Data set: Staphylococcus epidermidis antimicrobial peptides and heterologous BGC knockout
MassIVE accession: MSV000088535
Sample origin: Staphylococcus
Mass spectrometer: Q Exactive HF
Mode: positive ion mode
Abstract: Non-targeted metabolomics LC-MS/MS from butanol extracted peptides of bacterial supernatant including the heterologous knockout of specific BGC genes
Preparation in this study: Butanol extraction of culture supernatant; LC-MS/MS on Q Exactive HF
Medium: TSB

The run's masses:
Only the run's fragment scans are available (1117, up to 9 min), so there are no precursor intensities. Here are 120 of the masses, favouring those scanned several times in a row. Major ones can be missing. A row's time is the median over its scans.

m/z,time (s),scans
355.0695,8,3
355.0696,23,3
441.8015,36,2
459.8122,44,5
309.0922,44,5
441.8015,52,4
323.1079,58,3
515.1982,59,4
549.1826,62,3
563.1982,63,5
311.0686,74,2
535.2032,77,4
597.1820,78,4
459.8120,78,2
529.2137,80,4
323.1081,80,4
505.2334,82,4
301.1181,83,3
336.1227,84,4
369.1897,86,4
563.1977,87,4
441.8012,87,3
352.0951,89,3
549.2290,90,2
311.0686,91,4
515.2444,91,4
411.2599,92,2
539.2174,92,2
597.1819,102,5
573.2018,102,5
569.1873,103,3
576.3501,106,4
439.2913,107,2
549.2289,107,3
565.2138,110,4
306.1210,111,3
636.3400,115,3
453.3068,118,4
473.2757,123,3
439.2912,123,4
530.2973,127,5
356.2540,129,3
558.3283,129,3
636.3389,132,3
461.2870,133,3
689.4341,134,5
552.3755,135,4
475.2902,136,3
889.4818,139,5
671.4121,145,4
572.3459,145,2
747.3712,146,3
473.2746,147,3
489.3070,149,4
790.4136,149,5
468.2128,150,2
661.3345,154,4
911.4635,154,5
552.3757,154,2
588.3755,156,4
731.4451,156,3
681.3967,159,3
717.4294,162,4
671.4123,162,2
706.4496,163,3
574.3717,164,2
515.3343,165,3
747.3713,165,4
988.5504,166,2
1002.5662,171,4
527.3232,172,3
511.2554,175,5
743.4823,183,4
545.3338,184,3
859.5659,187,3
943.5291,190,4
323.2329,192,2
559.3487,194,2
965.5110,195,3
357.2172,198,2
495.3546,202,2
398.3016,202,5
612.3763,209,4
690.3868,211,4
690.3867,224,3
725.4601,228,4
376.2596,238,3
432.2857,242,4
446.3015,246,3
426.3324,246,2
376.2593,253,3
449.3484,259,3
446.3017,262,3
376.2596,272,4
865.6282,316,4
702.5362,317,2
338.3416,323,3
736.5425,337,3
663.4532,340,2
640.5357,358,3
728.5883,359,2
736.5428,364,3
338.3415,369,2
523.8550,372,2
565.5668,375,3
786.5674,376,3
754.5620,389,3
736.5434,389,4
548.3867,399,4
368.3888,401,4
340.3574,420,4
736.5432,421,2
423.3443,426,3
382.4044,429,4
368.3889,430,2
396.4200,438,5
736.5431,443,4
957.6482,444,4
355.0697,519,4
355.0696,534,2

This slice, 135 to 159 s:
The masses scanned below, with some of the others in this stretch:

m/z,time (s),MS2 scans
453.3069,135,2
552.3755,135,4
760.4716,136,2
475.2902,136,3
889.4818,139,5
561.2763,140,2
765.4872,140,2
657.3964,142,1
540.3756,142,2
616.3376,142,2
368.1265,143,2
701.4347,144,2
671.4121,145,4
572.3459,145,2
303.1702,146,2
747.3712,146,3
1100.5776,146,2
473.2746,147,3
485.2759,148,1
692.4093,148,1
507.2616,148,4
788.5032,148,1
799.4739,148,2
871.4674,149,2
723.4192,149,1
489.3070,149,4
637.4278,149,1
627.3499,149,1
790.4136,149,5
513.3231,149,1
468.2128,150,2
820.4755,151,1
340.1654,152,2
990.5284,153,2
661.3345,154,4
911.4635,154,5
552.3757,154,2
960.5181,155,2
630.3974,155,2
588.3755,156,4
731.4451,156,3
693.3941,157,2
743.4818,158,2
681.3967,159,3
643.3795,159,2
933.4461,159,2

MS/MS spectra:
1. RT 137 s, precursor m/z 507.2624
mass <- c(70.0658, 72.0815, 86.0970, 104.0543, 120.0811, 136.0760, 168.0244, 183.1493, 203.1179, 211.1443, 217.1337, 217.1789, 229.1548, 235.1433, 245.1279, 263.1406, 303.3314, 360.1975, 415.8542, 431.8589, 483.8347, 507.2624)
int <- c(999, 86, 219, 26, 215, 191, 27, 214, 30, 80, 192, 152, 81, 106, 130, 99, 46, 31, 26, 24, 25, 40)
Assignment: Likely formula C25H38N4O5S ([M+H]+, ion C25H39N4O5S+).
Peak formulas, by exact mass: 507.2624 C25H39N4O5S+ precursor; 263.1406 C14H19N2O3+; 229.1548 C11H21N2O3+; 217.1337 C13H17N2O+; 211.1443 C11H19N2O2+; 183.1493 C10H19N2O+; 136.0760 C8H10NO+; 120.0811 C8H10N+; 86.0970 C5H12N+; 72.0815 C4H10N+; 70.0658 C4H8N+
Possible structures for C25H38N4O5S [M+H]+ (probability): CCC(C)C(NC(=O)C1CCCN1C(=O)C(N)CCSC)C(=O)NC(Cc1ccccc1)C(=O)O (in silico): 0.15; something else: 0.85

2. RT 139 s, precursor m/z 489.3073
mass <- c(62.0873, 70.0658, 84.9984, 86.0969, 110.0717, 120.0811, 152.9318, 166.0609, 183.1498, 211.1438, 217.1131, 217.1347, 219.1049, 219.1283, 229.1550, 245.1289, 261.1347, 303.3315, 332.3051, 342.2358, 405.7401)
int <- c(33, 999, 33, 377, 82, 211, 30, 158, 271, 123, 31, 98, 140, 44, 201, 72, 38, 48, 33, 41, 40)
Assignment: Likely formula C26H40N4O5 ([M+H]+, ion C26H41N4O5+). Class: Polypeptides.
Peak formulas, by exact mass: 245.1289 C14H17N2O2+; 229.1550 C11H21N2O3+; 219.1049 C16H13N+•; 217.1347 C13H17N2O+; 211.1438 C11H19N2O2+; 183.1498 C10H19N2O+; 166.0609 C7H8N3O2+; 120.0811 C8H10N+; 110.0717 C5H8N3+; 86.0969 C5H12N+; 70.0658 C4H8N+
Possible structures for C26H40N4O5 [M+H]+ (probability): CCC(C)C(NC(=O)C(NC(=O)C1CCCN1C(=O)C(N)Cc1ccccc1)C(C)CC)C(=O)O (in silico): 0.08; CCC(C)C(NC(=O)C1CCCN1C(=O)C(N)Cc1ccccc1)C(=O)NC(CC(C)C)C(=O)O (in silico): 0.04; CCC(C)C(NC(=O)C(CC(C)C)NC(=O)C1CCCN1C(=O)C(N)Cc1ccccc1)C(=O)O (in silico): 0.03; something else: 0.85

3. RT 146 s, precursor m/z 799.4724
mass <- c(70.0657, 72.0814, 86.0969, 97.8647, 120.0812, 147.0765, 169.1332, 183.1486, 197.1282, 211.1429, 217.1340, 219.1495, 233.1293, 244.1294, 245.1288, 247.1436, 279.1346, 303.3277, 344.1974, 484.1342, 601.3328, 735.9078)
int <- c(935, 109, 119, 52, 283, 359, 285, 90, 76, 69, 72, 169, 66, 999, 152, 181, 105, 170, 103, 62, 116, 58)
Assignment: Best ion formula, uncertain: C40H63N8O9+.
Peak formulas, by exact mass: 601.3328 C25H45N8O9+; 344.1974 C19H26N3O3+; 279.1346 C14H19N2O4+; 247.1436 C12H17N5O+•; 245.1288 C14H17N2O2+; 244.1294 C10H18N3O4+; 233.1293 C13H17N2O2+; 219.1495 C13H19N2O+; 217.1340 C13H17N2O+; 197.1282 C10H17N2O2+; 169.1332 C9H17N2O+; 147.0765 C5H11N2O3+; 120.0812 C8H10N+; 86.0969 C5H12N+; 72.0814 C4H10N+; 70.0657 C4H8N+

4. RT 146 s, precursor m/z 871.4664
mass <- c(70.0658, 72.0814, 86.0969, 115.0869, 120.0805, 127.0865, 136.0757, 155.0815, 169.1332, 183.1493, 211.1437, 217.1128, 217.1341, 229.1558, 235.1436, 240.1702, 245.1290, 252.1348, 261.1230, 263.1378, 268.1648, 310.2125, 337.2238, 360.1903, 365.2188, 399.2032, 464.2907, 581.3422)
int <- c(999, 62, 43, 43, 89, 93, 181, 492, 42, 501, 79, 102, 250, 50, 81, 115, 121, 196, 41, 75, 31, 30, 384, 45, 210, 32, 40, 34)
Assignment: Fragments with one fitting formula: 155.0815 C7H11N2O2+, 136.0757 C8H10NO+, 127.0865 C6H11N2O+, 72.0814 C4H10N+, 70.0658 C4H8N+.

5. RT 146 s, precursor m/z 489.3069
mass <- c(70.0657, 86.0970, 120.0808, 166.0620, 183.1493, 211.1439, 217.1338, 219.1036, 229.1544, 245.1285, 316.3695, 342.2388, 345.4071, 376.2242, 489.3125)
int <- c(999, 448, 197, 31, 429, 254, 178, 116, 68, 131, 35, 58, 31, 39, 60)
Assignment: Likely formula C26H40N4O5 ([M+H]+, ion C26H41N4O5+). Class: Polypeptides.
Peak formulas, by exact mass: 489.3125 C26H41N4O5+ precursor; 342.2388 C17H32N3O4+; 245.1285 C14H17N2O2+; 229.1544 C11H21N2O3+; 217.1338 C13H17N2O+; 211.1439 C11H19N2O2+; 183.1493 C10H19N2O+; 120.0808 C8H10N+; 86.0970 C5H12N+; 70.0657 C4H8N+
Possible structures for C26H40N4O5 [M+H]+ (probability): CCC(C)C(NC(=O)C(NC(=O)C1CCCN1C(=O)C(N)Cc1ccccc1)C(C)CC)C(=O)O (in silico): 0.08; CCC(C)C(NC(=O)C1CCCN1C(=O)C(N)Cc1ccccc1)C(=O)NC(CC(C)C)C(=O)O (in silico): 0.04; CCC(C)C(NC(=O)C(CC(C)C)NC(=O)C1CCCN1C(=O)C(N)Cc1ccccc1)C(=O)O (in silico): 0.03; something else: 0.85

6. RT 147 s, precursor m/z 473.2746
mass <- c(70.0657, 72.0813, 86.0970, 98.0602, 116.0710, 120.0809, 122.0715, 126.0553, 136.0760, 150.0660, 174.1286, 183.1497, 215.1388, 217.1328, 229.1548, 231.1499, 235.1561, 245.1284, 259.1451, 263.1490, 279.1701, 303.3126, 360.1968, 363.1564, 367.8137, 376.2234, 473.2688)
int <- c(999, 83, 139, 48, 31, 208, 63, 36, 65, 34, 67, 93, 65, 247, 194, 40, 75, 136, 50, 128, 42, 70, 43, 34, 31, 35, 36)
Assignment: Likely formula C25H36N4O5 ([M+H]+, ion C25H37N4O5+).
Peak formulas, by exact mass: 360.1968 C24H26NO2+; 279.1701 C15H23N2O3+; 259.1451 C15H19N2O2+; 245.1284 C14H17N2O2+; 235.1561 C12H19N4O+; 231.1499 C14H19N2O+; 229.1548 C11H21N2O3+; 215.1388 C10H19N2O3+; 183.1497 C10H19N2O+; 174.1286 C12H16N+; 136.0760 C8H10NO+; 122.0715 C6H8N3+; 120.0809 C8H10N+; 98.0602 C5H8NO+; 86.0970 C5H12N+; 72.0813 C4H10N+; 70.0657 C4H8N+
Possible structures for C25H36N4O5 [M+H]+ (probability): CC(C)CC(NC(=O)C(Cc1ccccc1)NC(=O)C1CCCN1C(=O)C1CCCN1)C(=O)O (in silico): 0.16; CCC(C)C(NC(=O)C(Cc1ccccc1)NC(=O)C1CCCN1C(=O)C1CCCN1)C(=O)O (in silico): 0.07; something else: 0.77

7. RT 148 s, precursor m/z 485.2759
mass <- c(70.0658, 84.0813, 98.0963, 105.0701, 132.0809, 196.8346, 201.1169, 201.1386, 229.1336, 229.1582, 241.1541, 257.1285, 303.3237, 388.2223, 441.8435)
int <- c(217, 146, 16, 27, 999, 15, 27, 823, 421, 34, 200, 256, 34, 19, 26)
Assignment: Likely formula C26H36N4O5 ([M+H]+, ion C26H37N4O5+). Class: Carboxylic acids and derivatives.
Peak formulas, by exact mass: 257.1285 C15H17N2O2+; 229.1336 C14H17N2O+; 201.1386 C13H17N2+; 132.0809 C9H10N+; 84.0813 C5H10N+; 70.0658 C4H8N+

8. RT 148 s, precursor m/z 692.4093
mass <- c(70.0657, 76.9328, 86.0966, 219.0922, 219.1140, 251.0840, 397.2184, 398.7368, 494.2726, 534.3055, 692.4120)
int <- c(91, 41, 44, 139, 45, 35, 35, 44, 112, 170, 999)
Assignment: Fragments with one fitting formula: 86.0966 C5H12N+, 70.0657 C4H8N+. Candidate ion formulas, none certain: C34H59N3NaO10+ 0.45.

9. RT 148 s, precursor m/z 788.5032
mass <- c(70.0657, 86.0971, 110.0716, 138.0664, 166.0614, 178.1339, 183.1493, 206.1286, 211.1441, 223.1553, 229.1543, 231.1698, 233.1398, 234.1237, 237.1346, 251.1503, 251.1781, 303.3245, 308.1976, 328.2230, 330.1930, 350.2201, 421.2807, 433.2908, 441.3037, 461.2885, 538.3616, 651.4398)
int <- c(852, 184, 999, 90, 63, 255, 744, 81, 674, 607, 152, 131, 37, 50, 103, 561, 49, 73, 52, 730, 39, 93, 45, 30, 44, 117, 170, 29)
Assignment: Fragments with one fitting formula: 138.0664 C6H8N3O+, 110.0716 C5H8N3+, 86.0971 C5H12N+, 70.0657 C4H8N+.

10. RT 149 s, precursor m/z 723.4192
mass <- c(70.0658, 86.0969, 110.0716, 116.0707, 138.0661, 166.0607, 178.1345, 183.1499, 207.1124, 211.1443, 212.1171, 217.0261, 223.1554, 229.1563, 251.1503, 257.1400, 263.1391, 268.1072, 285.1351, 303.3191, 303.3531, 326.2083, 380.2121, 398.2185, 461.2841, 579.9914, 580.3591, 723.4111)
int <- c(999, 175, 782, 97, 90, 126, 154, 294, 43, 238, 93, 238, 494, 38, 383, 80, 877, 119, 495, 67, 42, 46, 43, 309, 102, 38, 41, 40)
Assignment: Likely formula C37H54N8O7 ([M+H]+, ion C37H55N8O7+).
Peak formulas, by exact mass: 398.2185 C20H32NO7+; 380.2121 C26H26N3+; 326.2083 C16H28N3O4+; 285.1351 C15H17N4O2+; 268.1072 C13H12N6O+•; 263.1391 C14H19N2O3+; 211.1443 C11H19N2O2+; 183.1499 C10H19N2O+; 178.1345 C10H16N3+; 166.0607 C7H8N3O2+; 138.0661 C6H8N3O+; 116.0707 C5H10NO2+; 110.0716 C5H8N3+; 86.0969 C5H12N+; 70.0658 C4H8N+

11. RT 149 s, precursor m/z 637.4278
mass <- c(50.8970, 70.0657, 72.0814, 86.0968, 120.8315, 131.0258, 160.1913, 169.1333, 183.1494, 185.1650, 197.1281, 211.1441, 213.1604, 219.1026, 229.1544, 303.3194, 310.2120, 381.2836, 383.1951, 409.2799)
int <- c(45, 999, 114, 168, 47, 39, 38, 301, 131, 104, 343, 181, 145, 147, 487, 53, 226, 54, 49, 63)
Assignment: Likely formula C32H56N6O7 ([M+H]+, ion C32H57N6O7+). Class: Polypeptides.
Peak formulas, by exact mass: 381.2836 C15H37N6O5+; 310.2120 C14H26N6O2+•; 229.1544 C11H21N2O3+; 219.1026 C13H15O3+; 213.1604 C11H21N2O2+; 211.1441 C11H19N2O2+; 197.1281 C10H17N2O2+; 185.1650 C10H21N2O+; 183.1494 C10H19N2O+; 169.1333 C9H17N2O+; 86.0968 C5H12N+; 72.0814 C4H10N+; 70.0657 C4H8N+

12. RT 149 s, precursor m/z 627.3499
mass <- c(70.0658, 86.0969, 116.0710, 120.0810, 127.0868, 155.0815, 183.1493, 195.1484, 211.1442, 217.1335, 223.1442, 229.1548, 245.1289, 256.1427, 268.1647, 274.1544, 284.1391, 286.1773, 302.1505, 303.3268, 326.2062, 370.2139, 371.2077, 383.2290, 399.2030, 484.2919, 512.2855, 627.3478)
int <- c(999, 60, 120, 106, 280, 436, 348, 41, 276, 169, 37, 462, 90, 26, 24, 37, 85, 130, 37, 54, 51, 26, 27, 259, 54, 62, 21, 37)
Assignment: Likely formula C32H46N6O7 ([M+H]+, ion C32H47N6O7+).
Peak formulas, by exact mass: 627.3478 C32H47N6O7+ precursor; 484.2919 C26H38N5O4+; 399.2030 C21H27N4O4+; 383.2290 C18H31N4O5+; 286.1773 C13H24N3O4+; 245.1289 C14H17N2O2+; 229.1548 C11H21N2O3+; 217.1335 C13H17N2O+; 211.1442 C11H19N2O2+; 183.1493 C10H19N2O+; 155.0815 C7H11N2O2+; 127.0868 C6H11N2O+; 120.0810 C8H10N+; 116.0710 C5H10NO2+; 86.0969 C5H12N+; 70.0658 C4H8N+
Possible structures for C32H46N6O7 [M+H]+ (probability): CC(C)CC(NC(=O)C1CCCN1C(=O)CNC(=O)C1CCCN1C(=O)C(N)Cc1ccccc1)C(=O)N1CCCC1C(=O)O (in silico): 0.07; CCC(C)C(NC(=O)C1CCCN1C(=O)CNC(=O)C1CCCN1C(=O)C(N)Cc1ccccc1)C(=O)N1CCCC1C(=O)O (in silico): 0.03; something else: 0.90

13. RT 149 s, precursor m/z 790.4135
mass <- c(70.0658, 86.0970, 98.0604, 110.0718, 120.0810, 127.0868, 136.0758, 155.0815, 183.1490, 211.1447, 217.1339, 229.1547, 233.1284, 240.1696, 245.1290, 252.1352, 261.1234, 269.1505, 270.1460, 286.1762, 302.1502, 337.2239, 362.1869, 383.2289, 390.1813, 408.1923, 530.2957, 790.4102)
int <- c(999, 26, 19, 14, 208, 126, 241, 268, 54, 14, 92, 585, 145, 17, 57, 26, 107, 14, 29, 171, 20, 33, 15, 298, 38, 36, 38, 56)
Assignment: [M+H]+ of C41H55N7O9; a weak lead is CCC(C)C(NC(=O)C1CCCN1C(=O)CNC(=O)C1CCCN1C(=O)C(Cc1ccccc1)NC(=O)C1CCCN1C(=O)C(N)Cc1ccc(O)cc1)C(=O)O or something close to it.
Peak formulas, by exact mass: 790.4102 C41H56N7O9+ precursor; 286.1762 C13H24N3O4+; 261.1234 C14H17N2O3+; 245.1290 C14H17N2O2+; 233.1284 C13H17N2O2+; 229.1547 C11H21N2O3+; 217.1339 C13H17N2O+; 183.1490 C10H19N2O+; 155.0815 C7H11N2O2+; 136.0758 C8H10NO+; 127.0868 C6H11N2O+; 120.0810 C8H10N+; 70.0658 C4H8N+

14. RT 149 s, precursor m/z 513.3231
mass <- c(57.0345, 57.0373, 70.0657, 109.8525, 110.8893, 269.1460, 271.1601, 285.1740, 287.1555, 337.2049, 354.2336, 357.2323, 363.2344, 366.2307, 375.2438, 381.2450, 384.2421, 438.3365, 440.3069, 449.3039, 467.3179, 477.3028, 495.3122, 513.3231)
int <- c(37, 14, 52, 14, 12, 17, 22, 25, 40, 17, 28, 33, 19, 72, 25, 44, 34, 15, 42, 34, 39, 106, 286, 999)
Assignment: Losses from the precursor: 2 H2O to 477.3028, CH2O2 to 467.3179. Fragments with one fitting formula: 70.0657 C4H8N+.

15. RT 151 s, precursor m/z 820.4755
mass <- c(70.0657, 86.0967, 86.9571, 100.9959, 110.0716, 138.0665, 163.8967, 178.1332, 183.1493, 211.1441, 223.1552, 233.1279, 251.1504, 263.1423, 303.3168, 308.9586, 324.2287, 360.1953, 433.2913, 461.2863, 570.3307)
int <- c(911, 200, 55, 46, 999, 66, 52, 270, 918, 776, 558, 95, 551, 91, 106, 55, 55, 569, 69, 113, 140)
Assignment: Fragments with one fitting formula: 138.0665 C6H8N3O+, 110.0716 C5H8N3+, 86.0967 C5H12N+, 70.0657 C4H8N+.

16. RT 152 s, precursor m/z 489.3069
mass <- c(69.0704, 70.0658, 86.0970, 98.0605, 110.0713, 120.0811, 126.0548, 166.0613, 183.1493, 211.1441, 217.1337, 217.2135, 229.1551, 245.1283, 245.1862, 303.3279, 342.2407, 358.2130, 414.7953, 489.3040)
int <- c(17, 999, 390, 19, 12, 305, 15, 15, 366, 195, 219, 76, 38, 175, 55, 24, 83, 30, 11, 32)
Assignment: Likely formula C26H40N4O5 ([M+H]+, ion C26H41N4O5+). Class: Polypeptides.
Peak formulas, by exact mass: 489.3040 C26H41N4O5+ precursor; 245.1862 C12H25N2O3+; 245.1283 C14H17N2O2+; 217.1337 C13H17N2O+; 211.1441 C11H19N2O2+; 183.1493 C10H19N2O+; 120.0811 C8H10N+; 86.0970 C5H12N+; 70.0658 C4H8N+
Possible structures for C26H40N4O5 [M+H]+ (probability): CCC(C)C(NC(=O)C(NC(=O)C1CCCN1C(=O)C(N)Cc1ccccc1)C(C)CC)C(=O)O (in silico): 0.08; CCC(C)C(NC(=O)C1CCCN1C(=O)C(N)Cc1ccccc1)C(=O)NC(CC(C)C)C(=O)O (in silico): 0.04; CCC(C)C(NC(=O)C(CC(C)C)NC(=O)C1CCCN1C(=O)C(N)Cc1ccccc1)C(=O)O (in silico): 0.03; something else: 0.85

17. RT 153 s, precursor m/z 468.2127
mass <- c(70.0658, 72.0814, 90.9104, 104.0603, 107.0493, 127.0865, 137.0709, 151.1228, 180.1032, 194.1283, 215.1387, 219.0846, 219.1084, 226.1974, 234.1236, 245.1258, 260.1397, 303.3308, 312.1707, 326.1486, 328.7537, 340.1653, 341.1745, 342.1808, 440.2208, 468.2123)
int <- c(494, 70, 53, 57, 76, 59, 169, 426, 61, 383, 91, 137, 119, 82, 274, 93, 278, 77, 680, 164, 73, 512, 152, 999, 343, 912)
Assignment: Fragments with one fitting formula: 137.0709 C7H9N2O+, 127.0865 C6H11N2O+, 107.0493 C7H7O+, 72.0814 C4H10N+, 70.0658 C4H8N+.

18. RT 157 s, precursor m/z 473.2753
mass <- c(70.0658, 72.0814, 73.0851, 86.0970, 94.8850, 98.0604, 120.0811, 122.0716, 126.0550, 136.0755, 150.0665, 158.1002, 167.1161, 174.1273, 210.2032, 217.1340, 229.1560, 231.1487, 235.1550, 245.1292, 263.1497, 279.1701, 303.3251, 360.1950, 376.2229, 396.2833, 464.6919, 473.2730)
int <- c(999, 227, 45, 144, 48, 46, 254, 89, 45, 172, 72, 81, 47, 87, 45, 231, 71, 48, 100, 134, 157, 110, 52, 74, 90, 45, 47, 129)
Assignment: Likely formula C25H36N4O5 ([M+H]+, ion C25H37N4O5+). Class: Polypeptides.
Peak formulas, by exact mass: 473.2730 C25H37N4O5+ precursor; 245.1292 C14H17N2O2+; 229.1560 C11H21N2O3+; 217.1340 C13H17N2O+; 174.1273 C12H16N+; 150.0665 C7H8N3O+; 136.0755 C8H10NO+; 126.0550 C6H8NO2+; 122.0716 C6H8N3+; 120.0811 C8H10N+; 98.0604 C5H8NO+; 86.0970 C5H12N+; 72.0814 C4H10N+; 70.0658 C4H8N+
Possible structures for C25H36N4O5 [M+H]+ (probability): CC(C)CC(NC(=O)C(Cc1ccccc1)NC(=O)C1CCCN1C(=O)C1CCCN1)C(=O)O (in silico): 0.16; CCC(C)C(NC(=O)C(Cc1ccccc1)NC(=O)C1CCCN1C(=O)C1CCCN1)C(=O)O (in silico): 0.07; something else: 0.77

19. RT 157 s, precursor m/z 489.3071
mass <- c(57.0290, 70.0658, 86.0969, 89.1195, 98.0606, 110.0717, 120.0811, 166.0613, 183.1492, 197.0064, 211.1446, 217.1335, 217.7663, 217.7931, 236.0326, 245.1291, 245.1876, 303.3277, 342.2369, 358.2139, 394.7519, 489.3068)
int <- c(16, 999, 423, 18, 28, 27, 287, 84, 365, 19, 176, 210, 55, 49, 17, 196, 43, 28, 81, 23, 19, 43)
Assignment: Likely formula C26H40N4O5 ([M+H]+, ion C26H41N4O5+). Class: Polypeptides.
Peak formulas, by exact mass: 489.3068 C26H41N4O5+ precursor; 245.1876 C12H25N2O3+; 245.1291 C14H17N2O2+; 217.1335 C13H17N2O+; 211.1446 C11H19N2O2+; 183.1492 C10H19N2O+; 166.0613 C7H8N3O2+; 120.0811 C8H10N+; 86.0969 C5H12N+; 70.0658 C4H8N+
Possible structures for C26H40N4O5 [M+H]+ (probability): CCC(C)C(NC(=O)C(NC(=O)C1CCCN1C(=O)C(N)Cc1ccccc1)C(C)CC)C(=O)O (in silico): 0.08; CCC(C)C(NC(=O)C1CCCN1C(=O)C(N)Cc1ccccc1)C(=O)NC(CC(C)C)C(=O)O (in silico): 0.04; CCC(C)C(NC(=O)C(CC(C)C)NC(=O)C1CCCN1C(=O)C(N)Cc1ccccc1)C(=O)O (in silico): 0.03; something else: 0.85

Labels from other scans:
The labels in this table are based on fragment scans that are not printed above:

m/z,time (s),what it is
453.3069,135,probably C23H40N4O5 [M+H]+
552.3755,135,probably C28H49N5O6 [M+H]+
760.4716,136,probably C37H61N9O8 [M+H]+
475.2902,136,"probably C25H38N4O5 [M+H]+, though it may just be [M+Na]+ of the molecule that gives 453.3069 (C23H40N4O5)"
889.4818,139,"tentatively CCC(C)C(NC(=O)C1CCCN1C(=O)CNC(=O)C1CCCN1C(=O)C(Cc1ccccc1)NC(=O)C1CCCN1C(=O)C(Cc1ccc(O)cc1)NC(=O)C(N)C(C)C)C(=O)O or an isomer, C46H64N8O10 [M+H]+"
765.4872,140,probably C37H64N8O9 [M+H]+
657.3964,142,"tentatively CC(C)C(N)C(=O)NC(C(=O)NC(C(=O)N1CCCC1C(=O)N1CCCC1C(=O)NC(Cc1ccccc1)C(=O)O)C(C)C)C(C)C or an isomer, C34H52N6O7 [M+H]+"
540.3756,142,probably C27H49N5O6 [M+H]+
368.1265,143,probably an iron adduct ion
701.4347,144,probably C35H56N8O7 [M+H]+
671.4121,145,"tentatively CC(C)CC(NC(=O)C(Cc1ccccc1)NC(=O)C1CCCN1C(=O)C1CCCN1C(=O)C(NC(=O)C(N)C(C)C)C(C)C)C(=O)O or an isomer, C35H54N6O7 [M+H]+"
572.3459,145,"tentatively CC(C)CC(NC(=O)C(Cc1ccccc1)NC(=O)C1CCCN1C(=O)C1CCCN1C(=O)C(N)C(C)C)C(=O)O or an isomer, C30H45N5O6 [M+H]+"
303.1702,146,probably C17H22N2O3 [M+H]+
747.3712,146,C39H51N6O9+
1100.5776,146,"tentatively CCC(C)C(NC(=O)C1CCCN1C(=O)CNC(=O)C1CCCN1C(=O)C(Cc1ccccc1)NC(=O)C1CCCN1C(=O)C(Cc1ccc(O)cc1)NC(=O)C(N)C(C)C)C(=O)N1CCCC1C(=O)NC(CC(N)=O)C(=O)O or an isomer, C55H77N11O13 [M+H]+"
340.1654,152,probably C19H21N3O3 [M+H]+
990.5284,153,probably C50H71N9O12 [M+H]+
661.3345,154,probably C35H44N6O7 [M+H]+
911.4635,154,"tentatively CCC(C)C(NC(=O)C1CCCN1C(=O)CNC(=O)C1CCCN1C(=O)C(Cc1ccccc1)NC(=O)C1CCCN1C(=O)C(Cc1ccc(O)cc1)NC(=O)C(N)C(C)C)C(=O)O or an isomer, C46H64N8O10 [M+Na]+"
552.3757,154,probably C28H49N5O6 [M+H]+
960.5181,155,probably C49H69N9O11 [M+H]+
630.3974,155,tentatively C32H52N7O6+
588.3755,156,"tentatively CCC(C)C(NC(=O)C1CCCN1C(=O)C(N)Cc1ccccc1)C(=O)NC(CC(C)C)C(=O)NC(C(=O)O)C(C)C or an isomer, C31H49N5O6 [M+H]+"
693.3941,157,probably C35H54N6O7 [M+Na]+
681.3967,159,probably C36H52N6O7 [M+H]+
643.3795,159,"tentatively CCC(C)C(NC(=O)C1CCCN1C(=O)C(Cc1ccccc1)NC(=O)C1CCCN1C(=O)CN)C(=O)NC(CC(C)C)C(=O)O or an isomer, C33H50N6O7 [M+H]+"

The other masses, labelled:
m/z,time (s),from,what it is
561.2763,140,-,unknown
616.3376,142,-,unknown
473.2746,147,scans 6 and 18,probably C25H36N4O5 [M+H]+
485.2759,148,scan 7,probably C26H36N4O5 [M+H]+
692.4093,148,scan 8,unknown
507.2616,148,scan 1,probably C25H38N4O5S [M+H]+
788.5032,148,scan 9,unknown
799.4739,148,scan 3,tentatively C40H63N8O9+
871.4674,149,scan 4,unknown
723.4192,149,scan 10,probably C37H54N8O7 [M+H]+
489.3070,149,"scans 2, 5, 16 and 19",probably C26H40N4O5 [M+H]+
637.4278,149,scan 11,probably C32H56N6O7 [M+H]+
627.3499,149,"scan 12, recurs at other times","probably C32H46N6O7 [M+H]+ (perhaps background, or a peak's tail)"
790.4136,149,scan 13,"tentatively CCC(C)C(NC(=O)C1CCCN1C(=O)CNC(=O)C1CCCN1C(=O)C(Cc1ccccc1)NC(=O)C1CCCN1C(=O)C(N)Cc1ccc(O)cc1)C(=O)O or an isomer, C41H55N7O9 [M+H]+"
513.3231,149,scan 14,unknown
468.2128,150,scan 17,unknown
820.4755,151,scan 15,unknown
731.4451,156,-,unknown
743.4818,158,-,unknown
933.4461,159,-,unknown